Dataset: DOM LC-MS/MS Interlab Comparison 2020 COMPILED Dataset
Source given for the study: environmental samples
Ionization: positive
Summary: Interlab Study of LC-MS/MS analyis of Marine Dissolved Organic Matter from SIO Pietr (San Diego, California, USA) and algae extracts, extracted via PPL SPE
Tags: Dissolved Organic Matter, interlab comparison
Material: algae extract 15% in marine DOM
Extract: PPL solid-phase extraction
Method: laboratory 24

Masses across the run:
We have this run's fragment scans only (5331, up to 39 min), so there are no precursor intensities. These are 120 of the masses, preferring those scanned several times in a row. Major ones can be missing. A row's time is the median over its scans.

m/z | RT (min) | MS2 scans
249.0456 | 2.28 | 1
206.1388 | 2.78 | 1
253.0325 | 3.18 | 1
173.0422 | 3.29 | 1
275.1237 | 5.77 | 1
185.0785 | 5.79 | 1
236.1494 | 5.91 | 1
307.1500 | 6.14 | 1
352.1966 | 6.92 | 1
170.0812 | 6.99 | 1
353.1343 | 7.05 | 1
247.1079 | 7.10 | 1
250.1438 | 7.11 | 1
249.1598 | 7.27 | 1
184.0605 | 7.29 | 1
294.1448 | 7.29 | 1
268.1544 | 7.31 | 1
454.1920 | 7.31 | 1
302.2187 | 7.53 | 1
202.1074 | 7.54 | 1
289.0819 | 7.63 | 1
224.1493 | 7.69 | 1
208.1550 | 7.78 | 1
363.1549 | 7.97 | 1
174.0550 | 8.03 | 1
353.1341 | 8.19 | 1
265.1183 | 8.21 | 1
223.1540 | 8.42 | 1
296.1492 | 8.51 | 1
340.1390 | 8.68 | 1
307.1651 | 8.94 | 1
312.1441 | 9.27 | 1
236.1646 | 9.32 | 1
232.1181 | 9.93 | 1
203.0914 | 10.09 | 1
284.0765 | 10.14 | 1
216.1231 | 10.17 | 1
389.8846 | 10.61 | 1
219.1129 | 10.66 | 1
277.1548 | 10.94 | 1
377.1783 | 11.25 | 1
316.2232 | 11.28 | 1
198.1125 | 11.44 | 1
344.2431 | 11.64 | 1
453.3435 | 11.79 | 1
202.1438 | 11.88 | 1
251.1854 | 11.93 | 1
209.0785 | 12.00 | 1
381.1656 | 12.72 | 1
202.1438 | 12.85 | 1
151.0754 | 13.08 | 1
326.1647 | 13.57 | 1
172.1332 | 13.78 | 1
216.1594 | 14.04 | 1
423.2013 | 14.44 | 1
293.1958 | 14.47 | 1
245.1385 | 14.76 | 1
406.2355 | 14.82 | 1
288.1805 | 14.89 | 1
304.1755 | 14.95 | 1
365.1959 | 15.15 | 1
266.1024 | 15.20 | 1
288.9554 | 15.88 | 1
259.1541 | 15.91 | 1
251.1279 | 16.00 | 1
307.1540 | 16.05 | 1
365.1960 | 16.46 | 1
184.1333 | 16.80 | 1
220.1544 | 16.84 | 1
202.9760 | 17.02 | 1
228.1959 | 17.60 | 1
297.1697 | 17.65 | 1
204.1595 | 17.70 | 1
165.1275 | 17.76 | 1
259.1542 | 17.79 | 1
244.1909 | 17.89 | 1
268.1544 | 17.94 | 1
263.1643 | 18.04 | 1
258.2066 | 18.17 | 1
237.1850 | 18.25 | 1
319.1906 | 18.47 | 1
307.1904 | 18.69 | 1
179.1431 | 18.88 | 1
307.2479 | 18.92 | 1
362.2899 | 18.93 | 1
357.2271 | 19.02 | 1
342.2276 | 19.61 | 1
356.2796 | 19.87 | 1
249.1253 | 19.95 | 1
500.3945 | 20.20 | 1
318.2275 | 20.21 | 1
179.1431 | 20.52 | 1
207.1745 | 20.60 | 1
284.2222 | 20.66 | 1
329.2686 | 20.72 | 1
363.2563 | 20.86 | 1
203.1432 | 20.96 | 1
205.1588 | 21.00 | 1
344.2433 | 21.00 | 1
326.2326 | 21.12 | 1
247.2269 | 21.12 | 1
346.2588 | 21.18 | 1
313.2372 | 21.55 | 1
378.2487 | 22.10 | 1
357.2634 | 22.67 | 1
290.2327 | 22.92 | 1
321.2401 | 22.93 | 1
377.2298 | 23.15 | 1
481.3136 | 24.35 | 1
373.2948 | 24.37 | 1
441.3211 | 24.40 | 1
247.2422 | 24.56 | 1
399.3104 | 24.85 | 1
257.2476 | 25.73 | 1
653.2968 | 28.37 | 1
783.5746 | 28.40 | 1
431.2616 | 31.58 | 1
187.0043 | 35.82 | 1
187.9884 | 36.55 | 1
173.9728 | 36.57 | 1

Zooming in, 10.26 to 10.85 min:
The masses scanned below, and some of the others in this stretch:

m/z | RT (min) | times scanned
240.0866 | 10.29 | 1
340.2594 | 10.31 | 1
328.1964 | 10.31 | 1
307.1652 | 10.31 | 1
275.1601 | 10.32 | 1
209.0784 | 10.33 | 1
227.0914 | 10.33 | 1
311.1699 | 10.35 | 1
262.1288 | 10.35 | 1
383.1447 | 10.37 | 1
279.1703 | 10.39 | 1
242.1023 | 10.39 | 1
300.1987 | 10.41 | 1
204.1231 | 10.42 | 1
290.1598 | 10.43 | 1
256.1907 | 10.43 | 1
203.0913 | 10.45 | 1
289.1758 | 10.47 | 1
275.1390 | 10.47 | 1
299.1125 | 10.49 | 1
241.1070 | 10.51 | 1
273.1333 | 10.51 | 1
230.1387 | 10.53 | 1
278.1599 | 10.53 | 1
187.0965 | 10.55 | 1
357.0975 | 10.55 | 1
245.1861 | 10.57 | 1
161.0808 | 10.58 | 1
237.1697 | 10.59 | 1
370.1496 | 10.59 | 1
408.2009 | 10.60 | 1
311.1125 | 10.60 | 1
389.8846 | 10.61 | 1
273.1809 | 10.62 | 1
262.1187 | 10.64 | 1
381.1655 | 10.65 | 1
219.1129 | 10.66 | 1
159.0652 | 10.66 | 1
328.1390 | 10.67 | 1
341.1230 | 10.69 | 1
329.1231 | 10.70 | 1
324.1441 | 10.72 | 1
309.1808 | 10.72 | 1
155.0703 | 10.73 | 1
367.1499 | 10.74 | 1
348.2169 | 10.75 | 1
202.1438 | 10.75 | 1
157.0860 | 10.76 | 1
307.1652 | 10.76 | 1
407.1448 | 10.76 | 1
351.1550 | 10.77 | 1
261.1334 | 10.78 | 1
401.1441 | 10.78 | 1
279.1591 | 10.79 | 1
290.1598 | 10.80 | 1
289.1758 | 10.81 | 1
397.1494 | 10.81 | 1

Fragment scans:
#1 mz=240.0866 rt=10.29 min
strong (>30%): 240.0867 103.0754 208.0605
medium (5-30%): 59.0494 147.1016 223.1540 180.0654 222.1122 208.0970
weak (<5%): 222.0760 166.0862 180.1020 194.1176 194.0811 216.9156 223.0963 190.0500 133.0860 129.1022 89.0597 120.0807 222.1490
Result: Ion formula C11H14NO5+; adduct and structure open.
Assigned peaks: m/z 59.0494 C3H7O+; m/z 103.0754 C5H11O2+; m/z 166.0862 C9H12NO2+; m/z 180.0654 C9H10NO3+; m/z 208.0605 C10H10NO4+; m/z 222.0760 C11H12NO4+; m/z 240.0867 C11H14NO5+ precursor

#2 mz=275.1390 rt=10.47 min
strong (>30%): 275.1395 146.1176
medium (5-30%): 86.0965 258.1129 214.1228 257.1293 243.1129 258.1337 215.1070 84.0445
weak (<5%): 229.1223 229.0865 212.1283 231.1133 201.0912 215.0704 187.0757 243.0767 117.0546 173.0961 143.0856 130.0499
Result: Ion formula C15H19N2O3+; adduct and structure open. A better scan would help confirm this.
Assigned peaks: m/z 84.0445 C4H6NO+; m/z 86.0965 C5H12N+; m/z 117.0546 C5H9O3+; m/z 130.0499 C5H8NO3+; m/z 143.0856 C11H11+; m/z 173.0961 C12H13O+; m/z 187.0757 C12H11O2+; m/z 201.0912 C13H13O2+; m/z 214.1228 C14H16NO+; m/z 215.0704 C13H11O3+; m/z 215.1070 C14H15O2+; m/z 229.0865 C14H13O3+; m/z 231.1133 C13H15N2O2+; m/z 243.1129 C14H15N2O2+; m/z 257.1293 C15H17N2O2+; m/z 258.1129 C15H16NO3+; m/z 275.1395 C15H19N2O3+ precursor

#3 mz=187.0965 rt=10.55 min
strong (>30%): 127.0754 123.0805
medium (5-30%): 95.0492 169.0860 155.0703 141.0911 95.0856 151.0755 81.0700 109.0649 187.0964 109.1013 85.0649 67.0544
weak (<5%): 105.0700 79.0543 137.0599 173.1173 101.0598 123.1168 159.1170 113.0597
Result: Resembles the [M+H]+ spectrum of Hydroxyphenyllactic acid (O=C(O)C(O)Cc1ccc(O)cc1, m/z 183.0652); the precursor differs by +H4. Likely C9H14O4, observed as [M+H]+. The scaffold is a hypothesis.
Assigned peaks: m/z 67.0544 C5H7+; m/z 79.0543 C6H7+; m/z 81.0700 C6H9+; m/z 95.0492 C6H7O+; m/z 95.0856 C7H11+; m/z 109.0649 C7H9O+; m/z 109.1013 C8H13+; m/z 113.0597 C6H9O2+; m/z 123.0805 C8H11O+; m/z 127.0754 C7H11O2+; m/z 137.0599 C8H9O2+; m/z 141.0911 C8H13O2+; m/z 151.0755 C9H11O2+; m/z 169.0860 C9H13O3+; m/z 187.0964 C9H15O4+ precursor

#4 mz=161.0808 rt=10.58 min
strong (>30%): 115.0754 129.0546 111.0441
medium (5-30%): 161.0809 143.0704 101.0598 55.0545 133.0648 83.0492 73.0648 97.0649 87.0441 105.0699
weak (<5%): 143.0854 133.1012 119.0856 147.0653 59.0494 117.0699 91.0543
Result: Tentatively Methyl hexanedioate, COC(=O)CCCCC(=O)O or a related isomer (C7H12O4, [M+H]+).
Assigned peaks: m/z 55.0545 C4H7+; m/z 73.0648 C4H9O+; m/z 83.0492 C5H7O+; m/z 87.0441 C4H7O2+; m/z 97.0649 C6H9O+; m/z 101.0598 C5H9O2+; m/z 111.0441 C6H7O2+; m/z 115.0754 C6H11O2+; m/z 129.0546 C6H9O3+; m/z 143.0704 C7H11O3+; m/z 161.0809 C7H13O4+ precursor
Structure candidates for C7H12O4 [M+H]+, most likely first: Methyl hexanedioate, COC(=O)CCCCC(=O)O (0.27); pimelic acid, O=C(O)CCCCCC(=O)O (0.07); none of these (0.66)

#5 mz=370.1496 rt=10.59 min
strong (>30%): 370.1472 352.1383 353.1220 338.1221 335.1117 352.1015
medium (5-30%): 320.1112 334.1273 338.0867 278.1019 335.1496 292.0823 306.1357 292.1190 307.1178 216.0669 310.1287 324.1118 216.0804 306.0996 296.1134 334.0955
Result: Neutral losses: H2O to 352.1383, H2O + NH3 to 335.1117, C2H4O2 to 310.1287. No confident formula. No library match.

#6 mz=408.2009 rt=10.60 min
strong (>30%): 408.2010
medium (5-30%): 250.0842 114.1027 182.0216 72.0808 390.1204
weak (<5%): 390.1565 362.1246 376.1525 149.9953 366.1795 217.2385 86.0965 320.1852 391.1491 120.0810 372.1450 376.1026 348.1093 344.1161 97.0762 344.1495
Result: Low-mass fragments fit 120.0810 C8H10N+, 114.1027 C5H12N3+, 86.0965 C5H12N+, 72.0808 C4H10N+. No confident formula. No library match.

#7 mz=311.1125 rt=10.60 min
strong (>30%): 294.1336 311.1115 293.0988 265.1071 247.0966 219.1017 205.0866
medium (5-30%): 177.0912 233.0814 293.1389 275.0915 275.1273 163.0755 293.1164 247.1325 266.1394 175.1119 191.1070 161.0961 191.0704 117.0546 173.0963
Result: C15H19O7+; most likely C15H18O7 as [M+H]+. No structure assigned.
Assigned peaks: m/z 117.0546 C5H9O3+; m/z 161.0961 C11H13O+; m/z 163.0755 C10H11O2+; m/z 173.0963 C12H13O+; m/z 175.1119 C12H15O+; m/z 177.0912 C11H13O2+; m/z 191.0704 C11H11O3+; m/z 191.1070 C12H15O2+; m/z 205.0866 C12H13O3+; m/z 219.1017 C13H15O3+; m/z 233.0814 C13H13O4+; m/z 247.0966 C14H15O4+; m/z 265.1071 C14H17O5+; m/z 275.0915 C15H15O5+; m/z 311.1115 C15H19O7+ precursor

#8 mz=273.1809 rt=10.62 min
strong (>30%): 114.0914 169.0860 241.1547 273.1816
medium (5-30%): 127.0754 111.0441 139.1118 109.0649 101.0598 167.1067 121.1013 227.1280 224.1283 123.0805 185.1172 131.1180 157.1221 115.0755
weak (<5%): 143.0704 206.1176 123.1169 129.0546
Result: C13H25N2O4+; most likely C13H24N2O4 as [M+H]+. No structure assigned. Likely class: Fatty Acyls.
Assigned peaks: m/z 101.0598 C5H9O2+; m/z 109.0649 C7H9O+; m/z 111.0441 C6H7O2+; m/z 114.0914 C6H12NO+; m/z 115.0755 C6H11O2+; m/z 121.1013 C9H13+; m/z 123.0805 C8H11O+; m/z 123.1169 C9H15+; m/z 127.0754 C7H11O2+; m/z 129.0546 C6H9O3+; m/z 131.1180 C6H15N2O+; m/z 139.1118 C9H15O+; m/z 143.0704 C7H11O3+; m/z 157.1221 C9H17O2+; m/z 167.1067 C10H15O2+; m/z 169.0860 C9H13O3+; m/z 185.1172 C10H17O3+; m/z 206.1176 C12H16NO2+; m/z 224.1283 C12H18NO3+; m/z 227.1280 C12H19O4+; m/z 241.1547 C12H21N2O3+; m/z 273.1816 C13H25N2O4+ precursor

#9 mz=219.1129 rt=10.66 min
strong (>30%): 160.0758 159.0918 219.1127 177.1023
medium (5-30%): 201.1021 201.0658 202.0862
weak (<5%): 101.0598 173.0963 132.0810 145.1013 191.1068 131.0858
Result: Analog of C5:0 Serotonin (CCCCC(=O)NCCc1c[nH]c2ccc(O)cc12); mass difference -42.0470, -C3H6. That gives C12H14N2O2 ([M+H]+). The link is tentative.
Assigned peaks: m/z 132.0810 C9H10N+; m/z 159.0918 C10H11N2+; m/z 160.0758 C10H10NO+; m/z 177.1023 C10H13N2O+; m/z 201.1021 C12H13N2O+; m/z 202.0862 C12H12NO2+; m/z 219.1127 C12H15N2O2+ precursor

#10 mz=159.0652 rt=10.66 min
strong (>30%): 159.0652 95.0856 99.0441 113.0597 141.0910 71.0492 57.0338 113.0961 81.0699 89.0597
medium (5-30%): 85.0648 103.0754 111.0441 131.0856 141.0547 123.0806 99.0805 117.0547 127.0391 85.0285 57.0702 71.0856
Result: Ion formula C7H11O4+; adduct and structure open.
Assigned peaks: m/z 57.0338 C3H5O+; m/z 57.0702 C4H9+; m/z 71.0492 C4H7O+; m/z 71.0856 C5H11+; m/z 81.0699 C6H9+; m/z 85.0285 C4H5O2+; m/z 85.0648 C5H9O+; m/z 89.0597 C4H9O2+; m/z 99.0441 C5H7O2+; m/z 103.0754 C5H11O2+; m/z 111.0441 C6H7O2+; m/z 113.0597 C6H9O2+; m/z 117.0547 C5H9O3+; m/z 127.0391 C6H7O3+; m/z 141.0547 C7H9O3+; m/z 159.0652 C7H11O4+ precursor

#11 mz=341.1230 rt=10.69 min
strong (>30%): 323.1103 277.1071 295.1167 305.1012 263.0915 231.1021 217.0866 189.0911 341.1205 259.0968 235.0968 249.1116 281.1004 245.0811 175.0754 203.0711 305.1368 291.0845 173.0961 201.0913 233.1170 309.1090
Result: C16H21O8+; most likely C16H20O8 as [M+H]+. No structure assigned.
Assigned peaks: m/z 173.0961 C12H13O+; m/z 175.0754 C11H11O2+; m/z 189.0911 C12H13O2+; m/z 201.0913 C13H13O2+; m/z 203.0711 C12H11O3+; m/z 217.0866 C13H13O3+; m/z 231.1021 C14H15O3+; m/z 233.1170 C14H17O3+; m/z 235.0968 C13H15O4+; m/z 245.0811 C14H13O4+; m/z 249.1116 C14H17O4+; m/z 259.0968 C15H15O4+; m/z 263.0915 C14H15O5+; m/z 277.1071 C15H17O5+; m/z 341.1205 C16H21O8+ precursor

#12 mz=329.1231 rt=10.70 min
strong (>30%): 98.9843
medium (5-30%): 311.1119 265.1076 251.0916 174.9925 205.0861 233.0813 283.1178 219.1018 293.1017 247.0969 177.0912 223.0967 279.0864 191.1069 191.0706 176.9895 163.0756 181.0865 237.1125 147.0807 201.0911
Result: C15H21O8+; most likely C15H20O8 as [M+H]+. No structure assigned.
Assigned peaks: m/z 147.0807 C10H11O+; m/z 163.0756 C10H11O2+; m/z 177.0912 C11H13O2+; m/z 181.0865 C10H13O3+; m/z 191.0706 C11H11O3+; m/z 191.1069 C12H15O2+; m/z 201.0911 C13H13O2+; m/z 205.0861 C12H13O3+; m/z 219.1018 C13H15O3+; m/z 223.0967 C12H15O4+; m/z 233.0813 C13H13O4+; m/z 237.1125 C13H17O4+; m/z 247.0969 C14H15O4+; m/z 251.0916 C13H15O5+; m/z 265.1076 C14H17O5+; m/z 279.0864 C14H15O6+; m/z 283.1178 C14H19O6+; m/z 293.1017 C15H17O6+; m/z 311.1119 C15H19O7+

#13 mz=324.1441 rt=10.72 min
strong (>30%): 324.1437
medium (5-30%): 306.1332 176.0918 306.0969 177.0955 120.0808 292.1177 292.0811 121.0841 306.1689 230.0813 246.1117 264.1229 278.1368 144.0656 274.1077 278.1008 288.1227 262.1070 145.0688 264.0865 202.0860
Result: C16H22NO6+; most likely C16H21NO6 as [M+H]+. No structure assigned.
Assigned peaks: m/z 120.0808 C8H10N+; m/z 144.0656 C6H10NO3+; m/z 176.0918 C7H14NO4+; m/z 202.0860 C12H12NO2+; m/z 230.0813 C13H12NO3+; m/z 262.1070 C14H16NO4+; m/z 264.0865 C13H14NO5+; m/z 264.1229 C14H18NO4+; m/z 274.1077 C15H16NO4+; m/z 288.1227 C16H18NO4+; m/z 292.1177 C15H18NO5+; m/z 306.1332 C16H20NO5+; m/z 324.1437 C16H22NO6+ precursor

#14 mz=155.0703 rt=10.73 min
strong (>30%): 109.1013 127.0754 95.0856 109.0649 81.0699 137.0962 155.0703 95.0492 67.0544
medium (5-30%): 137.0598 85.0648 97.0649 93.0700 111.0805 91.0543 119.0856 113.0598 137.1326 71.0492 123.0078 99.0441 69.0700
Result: Ion formula C8H11O3+; adduct and structure open.
Assigned peaks: m/z 67.0544 C5H7+; m/z 69.0700 C5H9+; m/z 71.0492 C4H7O+; m/z 81.0699 C6H9+; m/z 85.0648 C5H9O+; m/z 91.0543 C7H7+; m/z 93.0700 C7H9+; m/z 95.0492 C6H7O+; m/z 97.0649 C6H9O+; m/z 99.0441 C5H7O2+; m/z 109.0649 C7H9O+; m/z 111.0805 C7H11O+; m/z 113.0598 C6H9O2+; m/z 127.0754 C7H11O2+; m/z 137.0598 C8H9O2+; m/z 155.0703 C8H11O3+ precursor

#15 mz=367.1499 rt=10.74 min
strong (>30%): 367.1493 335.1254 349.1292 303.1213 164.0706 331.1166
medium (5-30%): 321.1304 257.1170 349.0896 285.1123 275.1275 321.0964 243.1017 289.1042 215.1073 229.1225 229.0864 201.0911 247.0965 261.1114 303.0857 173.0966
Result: Ion formula probably C17H23N2O7+. Another ion of the same compound would help confirm this.
Assigned peaks: m/z 164.0706 C9H10NO2+; m/z 173.0966 C12H13O+; m/z 201.0911 C13H13O2+; m/z 215.1073 C14H15O2+; m/z 229.0864 C14H13O3+; m/z 229.1225 C15H17O2+; m/z 243.1017 C15H15O3+; m/z 247.0965 C14H15O4+; m/z 257.1170 C16H17O3+; m/z 261.1114 C15H17O4+; m/z 275.1275 C16H19O4+; m/z 289.1042 C11H17N2O7+; m/z 303.0857 C16H15O6+; m/z 321.0964 C16H17O7+; m/z 367.1493 C17H23N2O7+ precursor

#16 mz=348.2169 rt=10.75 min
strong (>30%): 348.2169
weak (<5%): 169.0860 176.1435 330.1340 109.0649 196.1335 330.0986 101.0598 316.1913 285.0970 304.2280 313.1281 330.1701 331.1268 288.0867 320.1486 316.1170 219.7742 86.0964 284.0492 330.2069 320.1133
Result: Ion formula probably C20H30NO4+.

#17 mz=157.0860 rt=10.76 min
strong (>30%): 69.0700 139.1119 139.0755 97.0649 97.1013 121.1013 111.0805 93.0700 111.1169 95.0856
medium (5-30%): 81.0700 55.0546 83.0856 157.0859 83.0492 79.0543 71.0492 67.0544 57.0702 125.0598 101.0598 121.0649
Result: C8H13O3+; most likely C8H12O3 as [M+H]+. No structure assigned.
Assigned peaks: m/z 55.0546 C4H7+; m/z 57.0702 C4H9+; m/z 67.0544 C5H7+; m/z 69.0700 C5H9+; m/z 71.0492 C4H7O+; m/z 79.0543 C6H7+; m/z 81.0700 C6H9+; m/z 83.0492 C5H7O+; m/z 83.0856 C6H11+; m/z 93.0700 C7H9+; m/z 95.0856 C7H11+; m/z 97.0649 C6H9O+; m/z 101.0598 C5H9O2+; m/z 111.0805 C7H11O+; m/z 121.0649 C8H9O+; m/z 125.0598 C7H9O2+; m/z 139.0755 C8H11O2+; m/z 157.0859 C8H13O3+ precursor

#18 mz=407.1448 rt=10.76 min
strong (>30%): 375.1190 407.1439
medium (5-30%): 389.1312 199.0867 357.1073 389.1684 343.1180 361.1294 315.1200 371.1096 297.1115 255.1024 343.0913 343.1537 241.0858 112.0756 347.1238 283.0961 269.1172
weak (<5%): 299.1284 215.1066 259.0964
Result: Ion formula probably C19H23N2O8+. Another ion of the same compound would help confirm this.
Assigned peaks: m/z 112.0756 C6H10NO+; m/z 199.0867 C12H11N2O+; m/z 215.1066 C14H15O2+; m/z 241.0858 C15H13O3+; m/z 255.1024 C16H15O3+; m/z 259.0964 C15H15O4+; m/z 269.1172 C17H17O3+; m/z 283.0961 C17H15O4+; m/z 297.1115 C18H17O4+; m/z 299.1284 C18H19O4+; m/z 347.1238 C17H19N2O6+; m/z 375.1190 C18H19N2O7+; m/z 407.1439 C19H23N2O8+ precursor

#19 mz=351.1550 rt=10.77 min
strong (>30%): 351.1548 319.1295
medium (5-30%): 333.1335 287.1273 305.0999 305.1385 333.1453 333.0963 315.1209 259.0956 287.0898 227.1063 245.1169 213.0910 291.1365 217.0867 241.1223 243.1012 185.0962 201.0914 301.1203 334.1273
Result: Ion formula probably C17H23N2O6+. This spectrum alone may not be enough to confirm it.
Assigned peaks: m/z 185.0962 C13H13O+; m/z 201.0914 C13H13O2+; m/z 213.0910 C14H13O2+; m/z 217.0867 C13H13O3+; m/z 227.1063 C15H15O2+; m/z 241.1223 C16H17O2+; m/z 243.1012 C15H15O3+; m/z 245.1169 C15H17O3+; m/z 319.1295 C16H19N2O5+; m/z 333.1453 C17H21N2O5+; m/z 351.1548 C17H23N2O6+ precursor

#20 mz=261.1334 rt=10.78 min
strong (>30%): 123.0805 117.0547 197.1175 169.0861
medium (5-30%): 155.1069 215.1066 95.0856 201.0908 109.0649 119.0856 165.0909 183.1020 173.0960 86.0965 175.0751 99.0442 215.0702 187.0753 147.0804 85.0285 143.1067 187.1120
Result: Neutral losses: CH2O2 + H2O to 197.1175. Low-mass fragments fit 169.0861 C9H13O3+, 155.1069 C9H15O2+, 143.1067 C8H15O2+, 123.0805 C8H11O+, 117.0547 C5H9O3+, 109.0649 C7H9O+, 99.0442 C5H7O2+, 95.0856 C7H11+, 86.0965 C5H12N+, 85.0285 C4H5O2+. No confident formula. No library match.

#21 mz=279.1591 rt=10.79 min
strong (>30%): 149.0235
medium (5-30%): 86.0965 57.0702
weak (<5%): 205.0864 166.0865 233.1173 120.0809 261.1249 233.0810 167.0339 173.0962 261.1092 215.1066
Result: Low-mass fragments fit 86.0965 C5H12N+, 57.0702 C4H9+. Possible markers: 86.0965 (leucine or isoleucine immonium). No confident formula. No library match.

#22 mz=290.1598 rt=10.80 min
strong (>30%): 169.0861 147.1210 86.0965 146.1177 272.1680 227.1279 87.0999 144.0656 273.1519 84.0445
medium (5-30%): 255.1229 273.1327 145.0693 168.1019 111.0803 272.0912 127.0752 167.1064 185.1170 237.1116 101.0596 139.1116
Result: Ion formula probably C13H24NO6+.
Assigned peaks: m/z 84.0445 C4H6NO+; m/z 86.0965 C5H12N+; m/z 101.0596 C5H9O2+; m/z 111.0803 C7H11O+; m/z 127.0752 C7H11O2+; m/z 139.1116 C9H15O+; m/z 144.0656 C6H10NO3+; m/z 146.1177 C7H16NO2+; m/z 167.1064 C10H15O2+; m/z 168.1019 C9H14NO2+; m/z 169.0861 C9H13O3+; m/z 185.1170 C10H17O3+; m/z 227.1279 C12H19O4+; m/z 237.1116 C13H17O4+; m/z 255.1229 C13H19O5+; m/z 273.1327 C13H21O6+

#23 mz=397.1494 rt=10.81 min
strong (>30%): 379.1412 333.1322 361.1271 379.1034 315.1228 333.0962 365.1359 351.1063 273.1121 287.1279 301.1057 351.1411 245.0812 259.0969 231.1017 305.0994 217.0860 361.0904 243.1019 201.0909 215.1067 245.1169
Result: C19H25O9+; most likely C19H24O9 as [M+H]+. No structure assigned.
Assigned peaks: m/z 201.0909 C13H13O2+; m/z 215.1067 C14H15O2+; m/z 217.0860 C13H13O3+; m/z 231.1017 C14H15O3+; m/z 243.1019 C15H15O3+; m/z 245.0812 C14H13O4+; m/z 245.1169 C15H17O3+; m/z 259.0969 C15H15O4+; m/z 273.1121 C16H17O4+; m/z 287.1279 C17H19O4+; m/z 315.1228 C18H19O5+

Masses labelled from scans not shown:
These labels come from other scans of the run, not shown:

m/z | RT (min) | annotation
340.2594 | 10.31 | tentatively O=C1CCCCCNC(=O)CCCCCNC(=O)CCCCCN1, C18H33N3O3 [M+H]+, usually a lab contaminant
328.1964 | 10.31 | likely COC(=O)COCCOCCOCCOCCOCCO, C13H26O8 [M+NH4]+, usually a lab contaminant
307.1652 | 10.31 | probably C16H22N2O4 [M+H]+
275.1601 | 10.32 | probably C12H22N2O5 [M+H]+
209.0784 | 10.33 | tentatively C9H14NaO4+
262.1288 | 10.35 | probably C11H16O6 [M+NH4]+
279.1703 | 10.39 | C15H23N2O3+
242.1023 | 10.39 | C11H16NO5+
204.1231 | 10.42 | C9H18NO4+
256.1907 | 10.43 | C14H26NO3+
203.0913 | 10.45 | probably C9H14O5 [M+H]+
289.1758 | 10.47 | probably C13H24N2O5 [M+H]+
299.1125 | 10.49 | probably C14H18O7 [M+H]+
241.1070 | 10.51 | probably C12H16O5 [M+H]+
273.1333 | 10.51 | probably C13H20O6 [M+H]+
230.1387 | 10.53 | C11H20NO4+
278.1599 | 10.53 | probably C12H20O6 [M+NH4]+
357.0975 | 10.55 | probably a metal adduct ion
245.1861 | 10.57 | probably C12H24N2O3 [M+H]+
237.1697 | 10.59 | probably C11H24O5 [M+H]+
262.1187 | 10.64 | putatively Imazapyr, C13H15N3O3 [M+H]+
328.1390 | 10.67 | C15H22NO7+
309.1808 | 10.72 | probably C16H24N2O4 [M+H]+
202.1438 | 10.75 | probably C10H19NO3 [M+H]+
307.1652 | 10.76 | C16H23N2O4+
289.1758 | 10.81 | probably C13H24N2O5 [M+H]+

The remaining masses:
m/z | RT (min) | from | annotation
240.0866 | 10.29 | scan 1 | C11H14NO5+
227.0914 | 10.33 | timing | probably [M+H-H2O]+ of the molecule that gives 262.1288 (C11H16O6)
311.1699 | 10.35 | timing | probably [M+H]+ of the molecule that gives 328.1964 (likely COC(=O)COCCOCCOCCOCCOCCO), usually a lab contaminant
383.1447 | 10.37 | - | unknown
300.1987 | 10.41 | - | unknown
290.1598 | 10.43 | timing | probably [M+NH4]+ of the molecule that gives 273.1333 (C13H20O6)
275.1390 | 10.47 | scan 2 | probably C15H19N2O3+
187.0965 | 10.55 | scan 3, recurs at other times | probably C9H14O4 [M+H]+ (perhaps background, or a peak's tail)
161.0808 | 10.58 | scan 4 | tentatively Methyl hexanedioate or an isomer, C7H12O4 [M+H]+
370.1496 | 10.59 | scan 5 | unknown
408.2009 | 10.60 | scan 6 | unknown
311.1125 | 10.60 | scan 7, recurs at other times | probably C15H18O7 [M+H]+ (perhaps background, or a peak's tail)
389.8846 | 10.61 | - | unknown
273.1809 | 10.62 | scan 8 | probably C13H24N2O4 [M+H]+
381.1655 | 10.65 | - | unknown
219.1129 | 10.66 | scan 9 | probably C12H14N2O2 [M+H]+
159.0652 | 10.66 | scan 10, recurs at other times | C7H11O4+ (perhaps background, or a peak's tail)
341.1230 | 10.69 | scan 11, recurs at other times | probably C16H20O8 [M+H]+ (perhaps background, or a peak's tail)
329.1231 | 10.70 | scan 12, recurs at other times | probably C15H20O8 [M+H]+ (perhaps background, or a peak's tail)
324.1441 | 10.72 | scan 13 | probably C16H21NO6 [M+H]+
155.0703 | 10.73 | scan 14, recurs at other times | C8H11O3+ (perhaps background, or a peak's tail)
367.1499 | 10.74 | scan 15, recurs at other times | tentatively C17H23N2O7+ (perhaps background, or a peak's tail)
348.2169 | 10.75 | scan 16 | tentatively C20H30NO4+
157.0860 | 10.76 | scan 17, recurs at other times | probably C8H12O3 [M+H]+ (perhaps background, or a peak's tail)
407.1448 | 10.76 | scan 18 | tentatively C19H23N2O8+
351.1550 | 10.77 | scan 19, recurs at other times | tentatively C17H23N2O6+ (perhaps background, or a peak's tail)
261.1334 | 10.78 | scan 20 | unknown
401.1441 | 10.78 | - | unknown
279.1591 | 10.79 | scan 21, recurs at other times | unknown (perhaps background, or a peak's tail)
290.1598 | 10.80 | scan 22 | tentatively C13H24NO6+
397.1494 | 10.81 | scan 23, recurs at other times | probably C19H24O9 [M+H]+ (perhaps background, or a peak's tail)

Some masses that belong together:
- At 10.31 min, 2 masses probably come from one molecule, likely COC(=O)COCCOCCOCCOCCOCCO (C13H26O8), usually a lab contaminant: 328.1964 [M+NH4]+ and 311.1699 [M+H]+.
- At 10.35 min, 2 masses probably come from one molecule, C11H16O6: 262.1288 [M+NH4]+ and 227.0914 [M+H-H2O]+.
- At 10.51 min, 2 masses probably come from one molecule, C13H20O6: 273.1333 [M+H]+ and 290.1598 [M+NH4]+.